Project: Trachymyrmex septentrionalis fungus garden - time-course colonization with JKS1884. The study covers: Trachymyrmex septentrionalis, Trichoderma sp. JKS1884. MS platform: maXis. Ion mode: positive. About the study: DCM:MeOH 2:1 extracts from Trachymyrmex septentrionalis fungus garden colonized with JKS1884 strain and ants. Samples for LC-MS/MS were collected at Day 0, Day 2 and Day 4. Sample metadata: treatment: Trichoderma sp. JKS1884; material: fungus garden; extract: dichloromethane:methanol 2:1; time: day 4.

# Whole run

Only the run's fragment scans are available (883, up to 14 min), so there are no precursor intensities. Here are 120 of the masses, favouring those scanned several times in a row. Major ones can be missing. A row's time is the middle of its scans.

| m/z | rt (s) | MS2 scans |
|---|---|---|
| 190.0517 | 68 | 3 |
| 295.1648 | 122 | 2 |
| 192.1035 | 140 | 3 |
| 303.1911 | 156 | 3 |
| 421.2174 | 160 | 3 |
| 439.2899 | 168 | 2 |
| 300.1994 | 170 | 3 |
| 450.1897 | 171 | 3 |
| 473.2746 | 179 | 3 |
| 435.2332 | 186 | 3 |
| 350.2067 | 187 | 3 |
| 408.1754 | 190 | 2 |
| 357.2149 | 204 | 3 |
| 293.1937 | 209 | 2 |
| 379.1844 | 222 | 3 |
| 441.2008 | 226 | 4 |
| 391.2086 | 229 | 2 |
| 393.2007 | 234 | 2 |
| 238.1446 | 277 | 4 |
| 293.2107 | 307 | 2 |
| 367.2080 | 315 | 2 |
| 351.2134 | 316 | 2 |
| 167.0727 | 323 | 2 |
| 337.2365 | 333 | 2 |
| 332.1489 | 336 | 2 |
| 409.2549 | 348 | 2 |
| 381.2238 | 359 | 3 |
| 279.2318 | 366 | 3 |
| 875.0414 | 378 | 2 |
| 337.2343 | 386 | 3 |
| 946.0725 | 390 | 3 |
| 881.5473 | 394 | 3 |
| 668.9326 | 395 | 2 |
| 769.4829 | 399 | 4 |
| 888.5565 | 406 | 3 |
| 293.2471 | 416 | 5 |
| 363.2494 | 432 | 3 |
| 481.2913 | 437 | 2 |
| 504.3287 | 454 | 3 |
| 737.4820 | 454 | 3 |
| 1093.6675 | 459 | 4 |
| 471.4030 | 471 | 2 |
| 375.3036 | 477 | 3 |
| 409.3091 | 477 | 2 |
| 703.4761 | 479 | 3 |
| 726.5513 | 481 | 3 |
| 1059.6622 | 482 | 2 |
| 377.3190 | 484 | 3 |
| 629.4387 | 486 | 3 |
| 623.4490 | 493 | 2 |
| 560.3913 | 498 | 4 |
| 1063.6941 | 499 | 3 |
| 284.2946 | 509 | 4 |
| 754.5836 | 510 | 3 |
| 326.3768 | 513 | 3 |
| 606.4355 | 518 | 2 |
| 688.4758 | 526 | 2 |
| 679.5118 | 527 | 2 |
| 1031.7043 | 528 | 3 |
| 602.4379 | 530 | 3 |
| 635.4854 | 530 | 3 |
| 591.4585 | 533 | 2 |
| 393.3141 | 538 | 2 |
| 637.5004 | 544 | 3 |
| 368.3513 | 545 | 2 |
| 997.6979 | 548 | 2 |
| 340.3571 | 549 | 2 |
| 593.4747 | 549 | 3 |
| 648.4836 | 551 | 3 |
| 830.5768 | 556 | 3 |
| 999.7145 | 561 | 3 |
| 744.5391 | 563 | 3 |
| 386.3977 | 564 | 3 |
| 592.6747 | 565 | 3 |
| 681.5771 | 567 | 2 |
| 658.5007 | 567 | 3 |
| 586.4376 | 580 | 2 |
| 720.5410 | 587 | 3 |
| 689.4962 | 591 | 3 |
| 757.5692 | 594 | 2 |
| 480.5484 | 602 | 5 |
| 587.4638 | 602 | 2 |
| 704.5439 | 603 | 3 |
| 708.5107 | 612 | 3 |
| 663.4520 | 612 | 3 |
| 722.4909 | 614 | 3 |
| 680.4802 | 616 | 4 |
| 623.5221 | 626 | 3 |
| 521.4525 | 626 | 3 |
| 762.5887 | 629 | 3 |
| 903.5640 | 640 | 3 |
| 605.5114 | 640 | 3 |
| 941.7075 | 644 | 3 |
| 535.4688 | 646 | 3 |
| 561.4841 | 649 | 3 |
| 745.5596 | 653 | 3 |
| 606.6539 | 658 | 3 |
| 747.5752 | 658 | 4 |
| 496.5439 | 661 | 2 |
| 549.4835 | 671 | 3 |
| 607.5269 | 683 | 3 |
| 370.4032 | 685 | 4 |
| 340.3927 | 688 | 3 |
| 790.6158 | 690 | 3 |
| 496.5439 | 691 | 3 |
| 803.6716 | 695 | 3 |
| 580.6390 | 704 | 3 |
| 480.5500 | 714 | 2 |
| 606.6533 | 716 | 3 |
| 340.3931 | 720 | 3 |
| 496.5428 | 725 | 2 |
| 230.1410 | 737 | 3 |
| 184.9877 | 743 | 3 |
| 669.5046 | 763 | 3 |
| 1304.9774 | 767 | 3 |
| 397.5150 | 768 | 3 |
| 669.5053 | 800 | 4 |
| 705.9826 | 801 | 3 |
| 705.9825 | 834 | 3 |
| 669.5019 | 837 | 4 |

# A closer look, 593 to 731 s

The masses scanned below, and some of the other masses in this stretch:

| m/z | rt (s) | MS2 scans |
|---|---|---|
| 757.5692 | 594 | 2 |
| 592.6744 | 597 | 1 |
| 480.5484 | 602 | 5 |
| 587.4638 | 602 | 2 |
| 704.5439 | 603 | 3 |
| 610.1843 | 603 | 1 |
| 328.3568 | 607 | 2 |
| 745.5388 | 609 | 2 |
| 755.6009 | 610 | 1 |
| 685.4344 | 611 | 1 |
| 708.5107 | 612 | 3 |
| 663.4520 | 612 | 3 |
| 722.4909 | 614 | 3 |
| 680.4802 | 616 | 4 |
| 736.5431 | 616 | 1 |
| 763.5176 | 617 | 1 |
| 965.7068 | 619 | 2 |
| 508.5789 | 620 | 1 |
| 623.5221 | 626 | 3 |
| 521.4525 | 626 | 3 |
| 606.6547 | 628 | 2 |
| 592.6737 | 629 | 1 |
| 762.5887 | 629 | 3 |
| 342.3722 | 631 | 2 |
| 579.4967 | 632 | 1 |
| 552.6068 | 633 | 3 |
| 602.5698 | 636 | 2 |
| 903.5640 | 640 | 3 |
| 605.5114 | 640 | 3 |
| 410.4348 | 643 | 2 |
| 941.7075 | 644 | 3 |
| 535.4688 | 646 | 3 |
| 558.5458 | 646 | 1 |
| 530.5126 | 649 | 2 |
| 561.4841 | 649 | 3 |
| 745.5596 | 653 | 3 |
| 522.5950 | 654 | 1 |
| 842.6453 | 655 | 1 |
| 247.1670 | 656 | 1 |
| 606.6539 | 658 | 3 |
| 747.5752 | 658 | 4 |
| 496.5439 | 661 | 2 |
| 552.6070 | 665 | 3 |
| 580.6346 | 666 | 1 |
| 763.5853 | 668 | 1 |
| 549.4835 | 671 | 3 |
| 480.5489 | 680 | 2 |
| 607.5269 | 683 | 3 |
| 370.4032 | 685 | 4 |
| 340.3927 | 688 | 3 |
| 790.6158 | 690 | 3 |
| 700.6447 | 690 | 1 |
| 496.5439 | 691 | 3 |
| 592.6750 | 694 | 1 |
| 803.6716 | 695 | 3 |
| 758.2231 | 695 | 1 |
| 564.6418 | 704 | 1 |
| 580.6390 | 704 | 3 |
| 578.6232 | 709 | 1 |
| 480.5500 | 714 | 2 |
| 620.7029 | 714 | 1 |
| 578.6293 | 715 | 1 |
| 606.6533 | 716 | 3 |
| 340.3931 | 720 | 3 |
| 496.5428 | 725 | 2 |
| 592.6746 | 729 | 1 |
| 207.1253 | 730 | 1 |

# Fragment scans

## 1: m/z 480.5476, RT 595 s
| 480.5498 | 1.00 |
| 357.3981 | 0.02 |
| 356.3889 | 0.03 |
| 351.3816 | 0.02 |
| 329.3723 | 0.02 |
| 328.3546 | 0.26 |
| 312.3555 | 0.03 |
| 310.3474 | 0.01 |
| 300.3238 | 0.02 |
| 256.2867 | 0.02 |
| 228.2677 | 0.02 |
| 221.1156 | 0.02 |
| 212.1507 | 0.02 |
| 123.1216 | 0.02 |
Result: Best ion formula, uncertain: C33H70N+. A better scan would help confirm this.

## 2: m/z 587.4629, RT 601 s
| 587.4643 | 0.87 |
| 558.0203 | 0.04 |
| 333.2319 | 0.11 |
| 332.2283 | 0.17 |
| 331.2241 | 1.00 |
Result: Best ion formula, uncertain: C35H64NaO5+. A better scan would help confirm this. Estimated probability 0.81.
Annotated peaks:
- m/z 331.2241 C19H32NaO3+

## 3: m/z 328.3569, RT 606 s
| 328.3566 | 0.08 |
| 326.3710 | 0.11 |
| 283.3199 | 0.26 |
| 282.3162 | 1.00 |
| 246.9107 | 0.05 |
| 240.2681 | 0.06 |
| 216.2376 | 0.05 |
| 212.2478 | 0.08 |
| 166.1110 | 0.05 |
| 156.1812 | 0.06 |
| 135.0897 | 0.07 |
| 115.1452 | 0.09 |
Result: Ion C21H46NO+, likely [M+H]+ of C21H45NO; structure open. A better scan would help confirm this. Estimated probability 0.84.
Annotated peaks:
- m/z 328.3566 C21H46NO+ (precursor)
- m/z 282.3162 C19H40N+ (loss of C2H6O)

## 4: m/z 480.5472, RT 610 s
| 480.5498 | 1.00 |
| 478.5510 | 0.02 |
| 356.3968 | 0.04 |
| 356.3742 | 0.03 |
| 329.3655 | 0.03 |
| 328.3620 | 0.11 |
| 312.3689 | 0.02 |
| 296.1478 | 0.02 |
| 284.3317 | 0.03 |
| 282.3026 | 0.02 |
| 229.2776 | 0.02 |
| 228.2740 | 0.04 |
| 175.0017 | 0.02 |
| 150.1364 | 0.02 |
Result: Best ion formula, uncertain: C33H70N+. A better scan would help confirm this.

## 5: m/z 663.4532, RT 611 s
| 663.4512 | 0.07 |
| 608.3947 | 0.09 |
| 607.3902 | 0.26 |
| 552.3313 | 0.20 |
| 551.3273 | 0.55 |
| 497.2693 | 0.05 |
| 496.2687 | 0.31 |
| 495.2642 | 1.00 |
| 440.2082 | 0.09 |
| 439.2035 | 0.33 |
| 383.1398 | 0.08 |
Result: Best ion formula, uncertain: C42H64O4P+. Another ion of the same compound would help confirm this.

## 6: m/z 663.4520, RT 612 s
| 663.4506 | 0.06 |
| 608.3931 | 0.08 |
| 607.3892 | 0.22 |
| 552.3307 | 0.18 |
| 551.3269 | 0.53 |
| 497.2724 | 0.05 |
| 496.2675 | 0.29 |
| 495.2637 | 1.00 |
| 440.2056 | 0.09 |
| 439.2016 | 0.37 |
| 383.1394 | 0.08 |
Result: Best ion formula, uncertain: C42H64O4P+. Another ion of the same compound would help confirm this.

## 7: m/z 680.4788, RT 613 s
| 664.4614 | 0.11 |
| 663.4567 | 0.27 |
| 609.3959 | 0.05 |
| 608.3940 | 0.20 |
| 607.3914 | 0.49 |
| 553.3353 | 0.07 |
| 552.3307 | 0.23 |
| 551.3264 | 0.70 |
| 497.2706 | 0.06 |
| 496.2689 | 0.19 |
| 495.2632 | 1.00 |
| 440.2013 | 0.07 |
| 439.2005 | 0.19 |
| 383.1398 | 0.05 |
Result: Composition C42H67NO4P+; not identified further. A better scan would help confirm this.

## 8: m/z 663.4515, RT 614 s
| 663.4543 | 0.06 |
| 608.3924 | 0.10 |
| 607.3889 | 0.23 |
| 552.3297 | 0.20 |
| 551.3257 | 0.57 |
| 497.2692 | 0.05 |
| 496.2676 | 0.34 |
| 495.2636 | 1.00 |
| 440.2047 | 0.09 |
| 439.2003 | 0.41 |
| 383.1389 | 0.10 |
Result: Best ion formula, uncertain: C42H64O4P+. Another ion of the same compound would help confirm this.

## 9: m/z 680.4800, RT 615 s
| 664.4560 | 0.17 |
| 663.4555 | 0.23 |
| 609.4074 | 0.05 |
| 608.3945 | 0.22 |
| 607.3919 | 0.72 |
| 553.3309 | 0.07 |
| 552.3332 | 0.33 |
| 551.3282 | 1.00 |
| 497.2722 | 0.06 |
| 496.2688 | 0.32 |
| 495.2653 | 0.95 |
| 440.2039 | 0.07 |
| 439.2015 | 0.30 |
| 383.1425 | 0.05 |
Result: [M+NH4]+ of C42H63O4P, probably Tris(2,4-di-tert-butylphenyl)phosphate, CC(C)(C)c1ccc(OP(=O)(Oc2ccc(C(C)(C)C)cc2C(C)(C)C)Oc2ccc(C(C)(C)C)cc2C(C)(C)C)c(C(C)(C)C)c1. Estimated probability 0.80. Likely class: Organic phosphoric acids and derivatives.
Annotated peaks:
- m/z 664.4560 C41H63NO4P+ (loss of CH4)
- m/z 663.4555 C42H64O4P+ (loss of NH3)
- m/z 609.4074 C38H58O4P+ (loss of C4H9N)
- m/z 607.3919 C38H56O4P+ (loss of C4H11N)
- m/z 551.3282 C34H48O4P+
- m/z 495.2653 C30H40O4P+
- m/z 383.1425 C22H24O4P+
Structure candidates for C42H63O4P [M+NH4]+, most likely first:
- 0.80 Tris(2,4-di-tert-butylphenyl)phosphate, CC(C)(C)c1ccc(OP(=O)(Oc2ccc(C(C)(C)C)cc2C(C)(C)C)Oc2ccc(C(C)(C)C)cc2C(C)(C)C)c(C(C)(C)C)c1
- 0.20 other

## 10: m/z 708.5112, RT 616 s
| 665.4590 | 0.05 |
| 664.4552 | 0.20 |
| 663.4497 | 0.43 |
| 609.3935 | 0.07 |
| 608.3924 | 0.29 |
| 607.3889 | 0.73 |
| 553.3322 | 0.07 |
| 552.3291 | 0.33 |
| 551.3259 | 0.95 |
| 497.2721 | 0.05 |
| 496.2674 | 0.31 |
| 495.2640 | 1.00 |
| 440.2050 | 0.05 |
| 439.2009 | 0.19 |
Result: Candidate ion formulas, none certain: C37H75NO9P+ 0.13.

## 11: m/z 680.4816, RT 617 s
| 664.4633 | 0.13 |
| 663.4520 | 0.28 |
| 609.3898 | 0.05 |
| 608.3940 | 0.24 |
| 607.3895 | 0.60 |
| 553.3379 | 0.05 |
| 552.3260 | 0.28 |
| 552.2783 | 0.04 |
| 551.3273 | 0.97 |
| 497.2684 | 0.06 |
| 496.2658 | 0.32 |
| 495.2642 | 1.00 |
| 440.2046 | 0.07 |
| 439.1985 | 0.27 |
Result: Best ion formula, uncertain: C42H67NO4P+. A better scan would help confirm this.

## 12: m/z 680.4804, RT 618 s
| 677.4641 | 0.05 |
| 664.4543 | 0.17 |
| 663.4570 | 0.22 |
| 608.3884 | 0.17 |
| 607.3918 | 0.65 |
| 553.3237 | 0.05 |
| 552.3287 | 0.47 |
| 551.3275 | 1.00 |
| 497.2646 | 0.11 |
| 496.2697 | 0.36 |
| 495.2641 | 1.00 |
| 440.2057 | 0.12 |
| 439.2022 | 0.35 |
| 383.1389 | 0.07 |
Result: Best ion formula, uncertain: C42H67NO4P+.

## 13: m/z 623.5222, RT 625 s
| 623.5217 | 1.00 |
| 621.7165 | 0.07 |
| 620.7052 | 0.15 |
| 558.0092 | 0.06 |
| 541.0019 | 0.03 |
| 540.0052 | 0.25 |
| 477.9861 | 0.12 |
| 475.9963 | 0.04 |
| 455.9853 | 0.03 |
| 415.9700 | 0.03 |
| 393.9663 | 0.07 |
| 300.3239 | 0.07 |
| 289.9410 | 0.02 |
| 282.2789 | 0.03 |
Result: Reads as inorganic or metal-containing ion. Estimated probability 0.80.

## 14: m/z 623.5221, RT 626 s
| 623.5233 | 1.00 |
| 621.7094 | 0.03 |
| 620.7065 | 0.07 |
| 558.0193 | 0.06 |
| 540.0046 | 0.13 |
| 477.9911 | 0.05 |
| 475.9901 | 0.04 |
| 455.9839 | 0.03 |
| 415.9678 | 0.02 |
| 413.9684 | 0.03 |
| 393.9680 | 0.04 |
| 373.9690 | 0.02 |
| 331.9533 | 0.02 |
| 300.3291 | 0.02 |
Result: Reads as inorganic or metal-containing ion. Estimated probability 0.80.

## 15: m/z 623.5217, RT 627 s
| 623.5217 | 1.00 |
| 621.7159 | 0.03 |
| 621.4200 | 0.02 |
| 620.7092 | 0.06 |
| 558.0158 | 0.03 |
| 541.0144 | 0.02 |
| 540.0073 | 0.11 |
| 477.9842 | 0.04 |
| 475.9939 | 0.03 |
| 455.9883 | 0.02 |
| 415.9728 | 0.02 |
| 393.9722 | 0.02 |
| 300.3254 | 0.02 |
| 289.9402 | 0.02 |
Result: Reads as inorganic or metal-containing ion. Estimated probability 0.80.

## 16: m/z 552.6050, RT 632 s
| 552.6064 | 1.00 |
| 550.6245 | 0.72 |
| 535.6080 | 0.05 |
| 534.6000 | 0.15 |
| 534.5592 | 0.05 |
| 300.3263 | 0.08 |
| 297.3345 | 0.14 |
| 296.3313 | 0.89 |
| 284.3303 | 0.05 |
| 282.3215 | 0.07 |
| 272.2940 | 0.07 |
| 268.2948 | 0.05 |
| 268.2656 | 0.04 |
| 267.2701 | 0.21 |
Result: Best ion formula, uncertain: C37H78NO+. Estimated probability 0.72.
Annotated peaks:
- m/z 552.6064 C37H78NO+ (precursor)
- m/z 534.6000 C37H76N+ (loss of H2O)
- m/z 300.3263 C19H42NO+
- m/z 296.3313 C20H42N+
- m/z 267.2701 C18H35O+

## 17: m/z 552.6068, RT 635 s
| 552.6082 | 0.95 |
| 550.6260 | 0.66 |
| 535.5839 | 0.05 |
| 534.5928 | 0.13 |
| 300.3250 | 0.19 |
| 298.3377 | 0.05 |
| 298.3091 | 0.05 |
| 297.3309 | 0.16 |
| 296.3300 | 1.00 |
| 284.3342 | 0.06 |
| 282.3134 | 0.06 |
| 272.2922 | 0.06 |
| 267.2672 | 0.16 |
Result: Best ion formula, uncertain: C37H78NO+.

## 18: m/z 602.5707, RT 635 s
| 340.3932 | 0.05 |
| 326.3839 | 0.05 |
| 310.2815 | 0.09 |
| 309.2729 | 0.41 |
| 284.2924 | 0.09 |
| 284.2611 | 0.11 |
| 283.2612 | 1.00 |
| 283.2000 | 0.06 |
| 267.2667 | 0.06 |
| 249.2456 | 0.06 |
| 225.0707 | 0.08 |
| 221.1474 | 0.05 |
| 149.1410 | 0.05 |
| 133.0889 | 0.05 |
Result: Best ion formula, uncertain: C36H76NO5+. A better scan would help confirm this.

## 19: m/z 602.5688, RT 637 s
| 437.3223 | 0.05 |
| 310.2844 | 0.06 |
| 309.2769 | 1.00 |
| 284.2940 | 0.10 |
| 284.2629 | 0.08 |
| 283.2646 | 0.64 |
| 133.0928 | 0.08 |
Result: Best ion formula, uncertain: C36H76NO5+. A better scan would help confirm this.

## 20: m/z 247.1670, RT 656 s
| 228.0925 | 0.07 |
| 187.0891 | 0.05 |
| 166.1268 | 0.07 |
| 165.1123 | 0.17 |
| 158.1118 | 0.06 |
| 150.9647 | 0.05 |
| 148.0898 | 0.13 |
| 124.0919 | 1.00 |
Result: Best ion formula, uncertain: C12H19N6+. A better scan would help confirm this. Much of the strong signal is not assigned to this ion.

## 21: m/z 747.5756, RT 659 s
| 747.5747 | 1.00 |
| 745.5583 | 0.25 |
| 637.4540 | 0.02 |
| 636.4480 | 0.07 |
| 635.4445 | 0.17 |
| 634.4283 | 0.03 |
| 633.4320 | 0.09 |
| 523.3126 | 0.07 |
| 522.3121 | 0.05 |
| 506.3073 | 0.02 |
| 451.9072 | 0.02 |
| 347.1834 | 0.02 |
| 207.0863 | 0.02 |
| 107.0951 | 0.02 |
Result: Not annotated.

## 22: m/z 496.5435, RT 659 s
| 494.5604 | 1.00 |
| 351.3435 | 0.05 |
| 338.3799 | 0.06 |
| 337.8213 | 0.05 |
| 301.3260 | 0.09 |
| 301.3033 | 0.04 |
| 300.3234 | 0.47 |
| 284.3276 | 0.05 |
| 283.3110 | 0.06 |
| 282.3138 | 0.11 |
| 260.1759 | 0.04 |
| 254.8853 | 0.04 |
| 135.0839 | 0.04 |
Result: Best ion formula, uncertain: C33H70NO+. A better scan would help confirm this.

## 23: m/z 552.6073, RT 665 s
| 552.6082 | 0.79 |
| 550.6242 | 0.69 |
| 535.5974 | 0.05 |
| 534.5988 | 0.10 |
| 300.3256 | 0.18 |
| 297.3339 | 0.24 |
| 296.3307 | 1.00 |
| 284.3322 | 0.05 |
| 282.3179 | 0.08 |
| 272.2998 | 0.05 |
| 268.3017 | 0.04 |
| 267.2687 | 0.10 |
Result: Best ion formula, uncertain: C37H78NO+. Estimated probability 0.72.
Annotated peaks:
- m/z 552.6082 C37H78NO+ (precursor)
- m/z 534.5988 C37H76N+ (loss of H2O)
- m/z 296.3307 C20H42N+
- m/z 284.3322 C19H42N+
- m/z 282.3179 C19H40N+
- m/z 268.3017 C18H38N+
- m/z 267.2687 C18H35O+

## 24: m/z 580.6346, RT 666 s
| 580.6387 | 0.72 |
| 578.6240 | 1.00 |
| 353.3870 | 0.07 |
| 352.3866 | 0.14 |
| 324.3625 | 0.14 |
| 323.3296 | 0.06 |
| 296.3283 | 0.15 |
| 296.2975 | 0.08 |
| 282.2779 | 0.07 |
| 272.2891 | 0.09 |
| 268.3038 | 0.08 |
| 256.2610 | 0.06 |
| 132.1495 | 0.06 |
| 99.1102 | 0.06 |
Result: Best ion formula, uncertain: C39H82NO+. A better scan would help confirm this.

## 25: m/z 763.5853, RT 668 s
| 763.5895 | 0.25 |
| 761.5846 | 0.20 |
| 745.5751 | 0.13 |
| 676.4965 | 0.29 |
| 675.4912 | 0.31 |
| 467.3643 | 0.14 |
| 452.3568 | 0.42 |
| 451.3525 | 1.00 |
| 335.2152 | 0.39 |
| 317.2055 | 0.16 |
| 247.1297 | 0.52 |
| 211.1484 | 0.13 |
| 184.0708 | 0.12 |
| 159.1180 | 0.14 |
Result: Low-mass fragments fit 159.1180 C12H15+.

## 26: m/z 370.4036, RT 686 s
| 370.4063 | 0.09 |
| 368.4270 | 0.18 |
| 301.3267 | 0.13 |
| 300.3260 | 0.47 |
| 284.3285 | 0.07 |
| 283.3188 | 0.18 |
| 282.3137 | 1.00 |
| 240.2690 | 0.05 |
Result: Best ion formula, uncertain: C24H52NO+. A better scan would help confirm this.

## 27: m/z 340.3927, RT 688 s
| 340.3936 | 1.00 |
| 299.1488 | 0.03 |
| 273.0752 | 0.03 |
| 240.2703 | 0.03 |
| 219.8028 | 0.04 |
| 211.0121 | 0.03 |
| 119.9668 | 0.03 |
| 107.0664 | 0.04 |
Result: Best ion formula, uncertain: C23H50N+. A better scan would help confirm this.

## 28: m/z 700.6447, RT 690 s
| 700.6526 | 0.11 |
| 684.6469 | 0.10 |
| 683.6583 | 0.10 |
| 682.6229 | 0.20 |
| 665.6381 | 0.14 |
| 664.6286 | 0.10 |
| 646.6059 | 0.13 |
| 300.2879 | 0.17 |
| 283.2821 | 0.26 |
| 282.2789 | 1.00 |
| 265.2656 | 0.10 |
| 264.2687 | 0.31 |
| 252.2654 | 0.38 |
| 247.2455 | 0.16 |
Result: Composition C42H86NO6+; not identified further.

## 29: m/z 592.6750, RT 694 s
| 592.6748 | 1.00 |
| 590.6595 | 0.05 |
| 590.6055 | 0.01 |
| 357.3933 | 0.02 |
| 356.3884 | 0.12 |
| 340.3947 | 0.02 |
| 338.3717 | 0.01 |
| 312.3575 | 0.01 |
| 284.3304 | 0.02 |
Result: Best ion formula, uncertain: C41H86N+. A better scan would help confirm this.

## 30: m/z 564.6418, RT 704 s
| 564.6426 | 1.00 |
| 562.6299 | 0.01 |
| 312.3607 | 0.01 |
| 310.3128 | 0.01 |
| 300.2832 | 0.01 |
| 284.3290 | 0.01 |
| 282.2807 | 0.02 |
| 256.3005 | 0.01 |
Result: Best ion formula, uncertain: C39H82N+.

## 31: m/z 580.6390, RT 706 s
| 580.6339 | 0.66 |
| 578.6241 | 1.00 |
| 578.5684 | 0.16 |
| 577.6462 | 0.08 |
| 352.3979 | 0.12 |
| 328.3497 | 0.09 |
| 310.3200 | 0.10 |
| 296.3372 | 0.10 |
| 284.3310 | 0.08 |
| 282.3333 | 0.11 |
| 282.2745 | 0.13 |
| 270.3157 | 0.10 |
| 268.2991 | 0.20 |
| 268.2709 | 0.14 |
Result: Candidate ion formulas, none certain: C39H82NO+ 0.55. If right, neutral C39H81NO, [M+H]+. If C39H82NO+: assigned product ions: 352.3979 C24H50N+, 284.3310 C19H42N+, 270.3157 C18H40N+.

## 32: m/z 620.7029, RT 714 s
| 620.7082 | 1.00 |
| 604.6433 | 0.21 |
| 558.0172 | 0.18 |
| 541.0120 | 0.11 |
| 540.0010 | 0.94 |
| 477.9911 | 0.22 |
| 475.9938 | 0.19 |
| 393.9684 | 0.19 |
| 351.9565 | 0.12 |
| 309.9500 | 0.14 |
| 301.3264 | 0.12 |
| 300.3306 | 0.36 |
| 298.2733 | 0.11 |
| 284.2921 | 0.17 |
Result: Reads as inorganic or metal-containing ion. A better scan would help confirm this. Estimated probability 0.61.

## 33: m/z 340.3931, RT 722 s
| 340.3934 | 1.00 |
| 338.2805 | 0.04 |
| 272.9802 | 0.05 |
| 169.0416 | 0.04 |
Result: Best ion formula, uncertain: C23H50N+. A better scan would help confirm this.

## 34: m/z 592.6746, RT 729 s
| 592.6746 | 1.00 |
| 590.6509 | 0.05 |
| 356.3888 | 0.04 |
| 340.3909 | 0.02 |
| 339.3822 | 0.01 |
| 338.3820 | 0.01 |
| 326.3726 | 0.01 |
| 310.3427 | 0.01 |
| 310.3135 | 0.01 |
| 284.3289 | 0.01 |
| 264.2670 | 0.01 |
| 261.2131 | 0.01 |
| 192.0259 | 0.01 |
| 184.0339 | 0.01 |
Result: Composition C41H86N+; not identified further. A better scan would help confirm this.

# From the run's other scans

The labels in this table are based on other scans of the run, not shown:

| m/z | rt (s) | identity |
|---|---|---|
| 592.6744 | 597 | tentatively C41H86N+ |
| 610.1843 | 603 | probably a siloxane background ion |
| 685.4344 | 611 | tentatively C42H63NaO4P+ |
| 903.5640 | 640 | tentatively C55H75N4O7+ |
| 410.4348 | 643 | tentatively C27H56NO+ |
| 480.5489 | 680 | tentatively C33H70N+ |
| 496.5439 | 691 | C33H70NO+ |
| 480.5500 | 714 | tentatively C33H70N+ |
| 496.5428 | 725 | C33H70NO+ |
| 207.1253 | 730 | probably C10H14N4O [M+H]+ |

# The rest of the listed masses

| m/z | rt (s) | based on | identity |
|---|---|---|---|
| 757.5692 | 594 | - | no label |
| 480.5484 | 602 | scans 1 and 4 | tentatively C33H70N+ |
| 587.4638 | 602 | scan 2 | tentatively C35H64NaO5+ |
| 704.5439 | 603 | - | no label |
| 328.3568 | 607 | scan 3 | probably C21H45NO [M+H]+ |
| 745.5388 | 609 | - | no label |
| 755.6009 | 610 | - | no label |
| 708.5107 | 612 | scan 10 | no label |
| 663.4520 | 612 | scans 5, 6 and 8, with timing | probably [M+H]+ of the molecule that gives 680.4802 (likely Tris(2,4-di-tert-butylphenyl)phosphate), usually a lab contaminant |
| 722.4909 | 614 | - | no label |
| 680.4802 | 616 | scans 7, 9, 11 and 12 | likely Tris(2,4-di-tert-butylphenyl)phosphate, C42H63O4P [M+NH4]+, usually a lab contaminant |
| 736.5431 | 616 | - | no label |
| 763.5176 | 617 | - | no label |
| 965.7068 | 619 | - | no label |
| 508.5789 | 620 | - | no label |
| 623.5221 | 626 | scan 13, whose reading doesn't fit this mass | no label |
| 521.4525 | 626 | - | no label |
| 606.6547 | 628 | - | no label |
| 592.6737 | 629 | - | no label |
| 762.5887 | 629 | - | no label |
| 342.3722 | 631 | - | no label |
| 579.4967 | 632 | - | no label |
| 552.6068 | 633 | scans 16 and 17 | tentatively C37H78NO+ |
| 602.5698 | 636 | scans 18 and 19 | tentatively C36H76NO5+ |
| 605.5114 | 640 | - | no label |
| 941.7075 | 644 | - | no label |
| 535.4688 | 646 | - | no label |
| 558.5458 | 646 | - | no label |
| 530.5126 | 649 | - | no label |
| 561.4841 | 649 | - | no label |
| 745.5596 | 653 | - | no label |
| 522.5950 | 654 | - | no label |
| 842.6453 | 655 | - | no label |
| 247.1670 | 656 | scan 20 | tentatively C12H19N6+ (the spectrum may be mixed) |
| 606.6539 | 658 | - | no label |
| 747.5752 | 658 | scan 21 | no label |
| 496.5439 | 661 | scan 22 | tentatively C33H70NO+ |
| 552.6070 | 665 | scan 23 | tentatively C37H78NO+ |
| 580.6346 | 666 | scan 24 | tentatively C39H82NO+ |
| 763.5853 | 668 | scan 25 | no label |
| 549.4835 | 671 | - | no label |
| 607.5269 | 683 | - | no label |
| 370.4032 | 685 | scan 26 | tentatively C24H52NO+ |
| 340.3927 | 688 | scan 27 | tentatively C23H50N+ |
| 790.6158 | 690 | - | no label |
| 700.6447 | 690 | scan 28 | probably C42H86NO6+ |
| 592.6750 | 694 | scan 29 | tentatively C41H86N+ |
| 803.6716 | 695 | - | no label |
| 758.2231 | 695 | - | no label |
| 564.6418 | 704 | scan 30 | tentatively C39H82N+ |
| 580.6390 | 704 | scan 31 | no label |
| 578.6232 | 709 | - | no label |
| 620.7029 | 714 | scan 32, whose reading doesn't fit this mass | no label |
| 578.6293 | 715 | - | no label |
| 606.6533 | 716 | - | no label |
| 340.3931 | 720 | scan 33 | tentatively C23H50N+ |
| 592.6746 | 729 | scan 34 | probably C41H86N+ |

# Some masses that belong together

- At 616 s, 2 masses probably come from one molecule, likely Tris(2,4-di-tert-butylphenyl)phosphate (C42H63O4P), usually a lab contaminant: 680.4802 [M+NH4]+ and 663.4520 [M+H]+.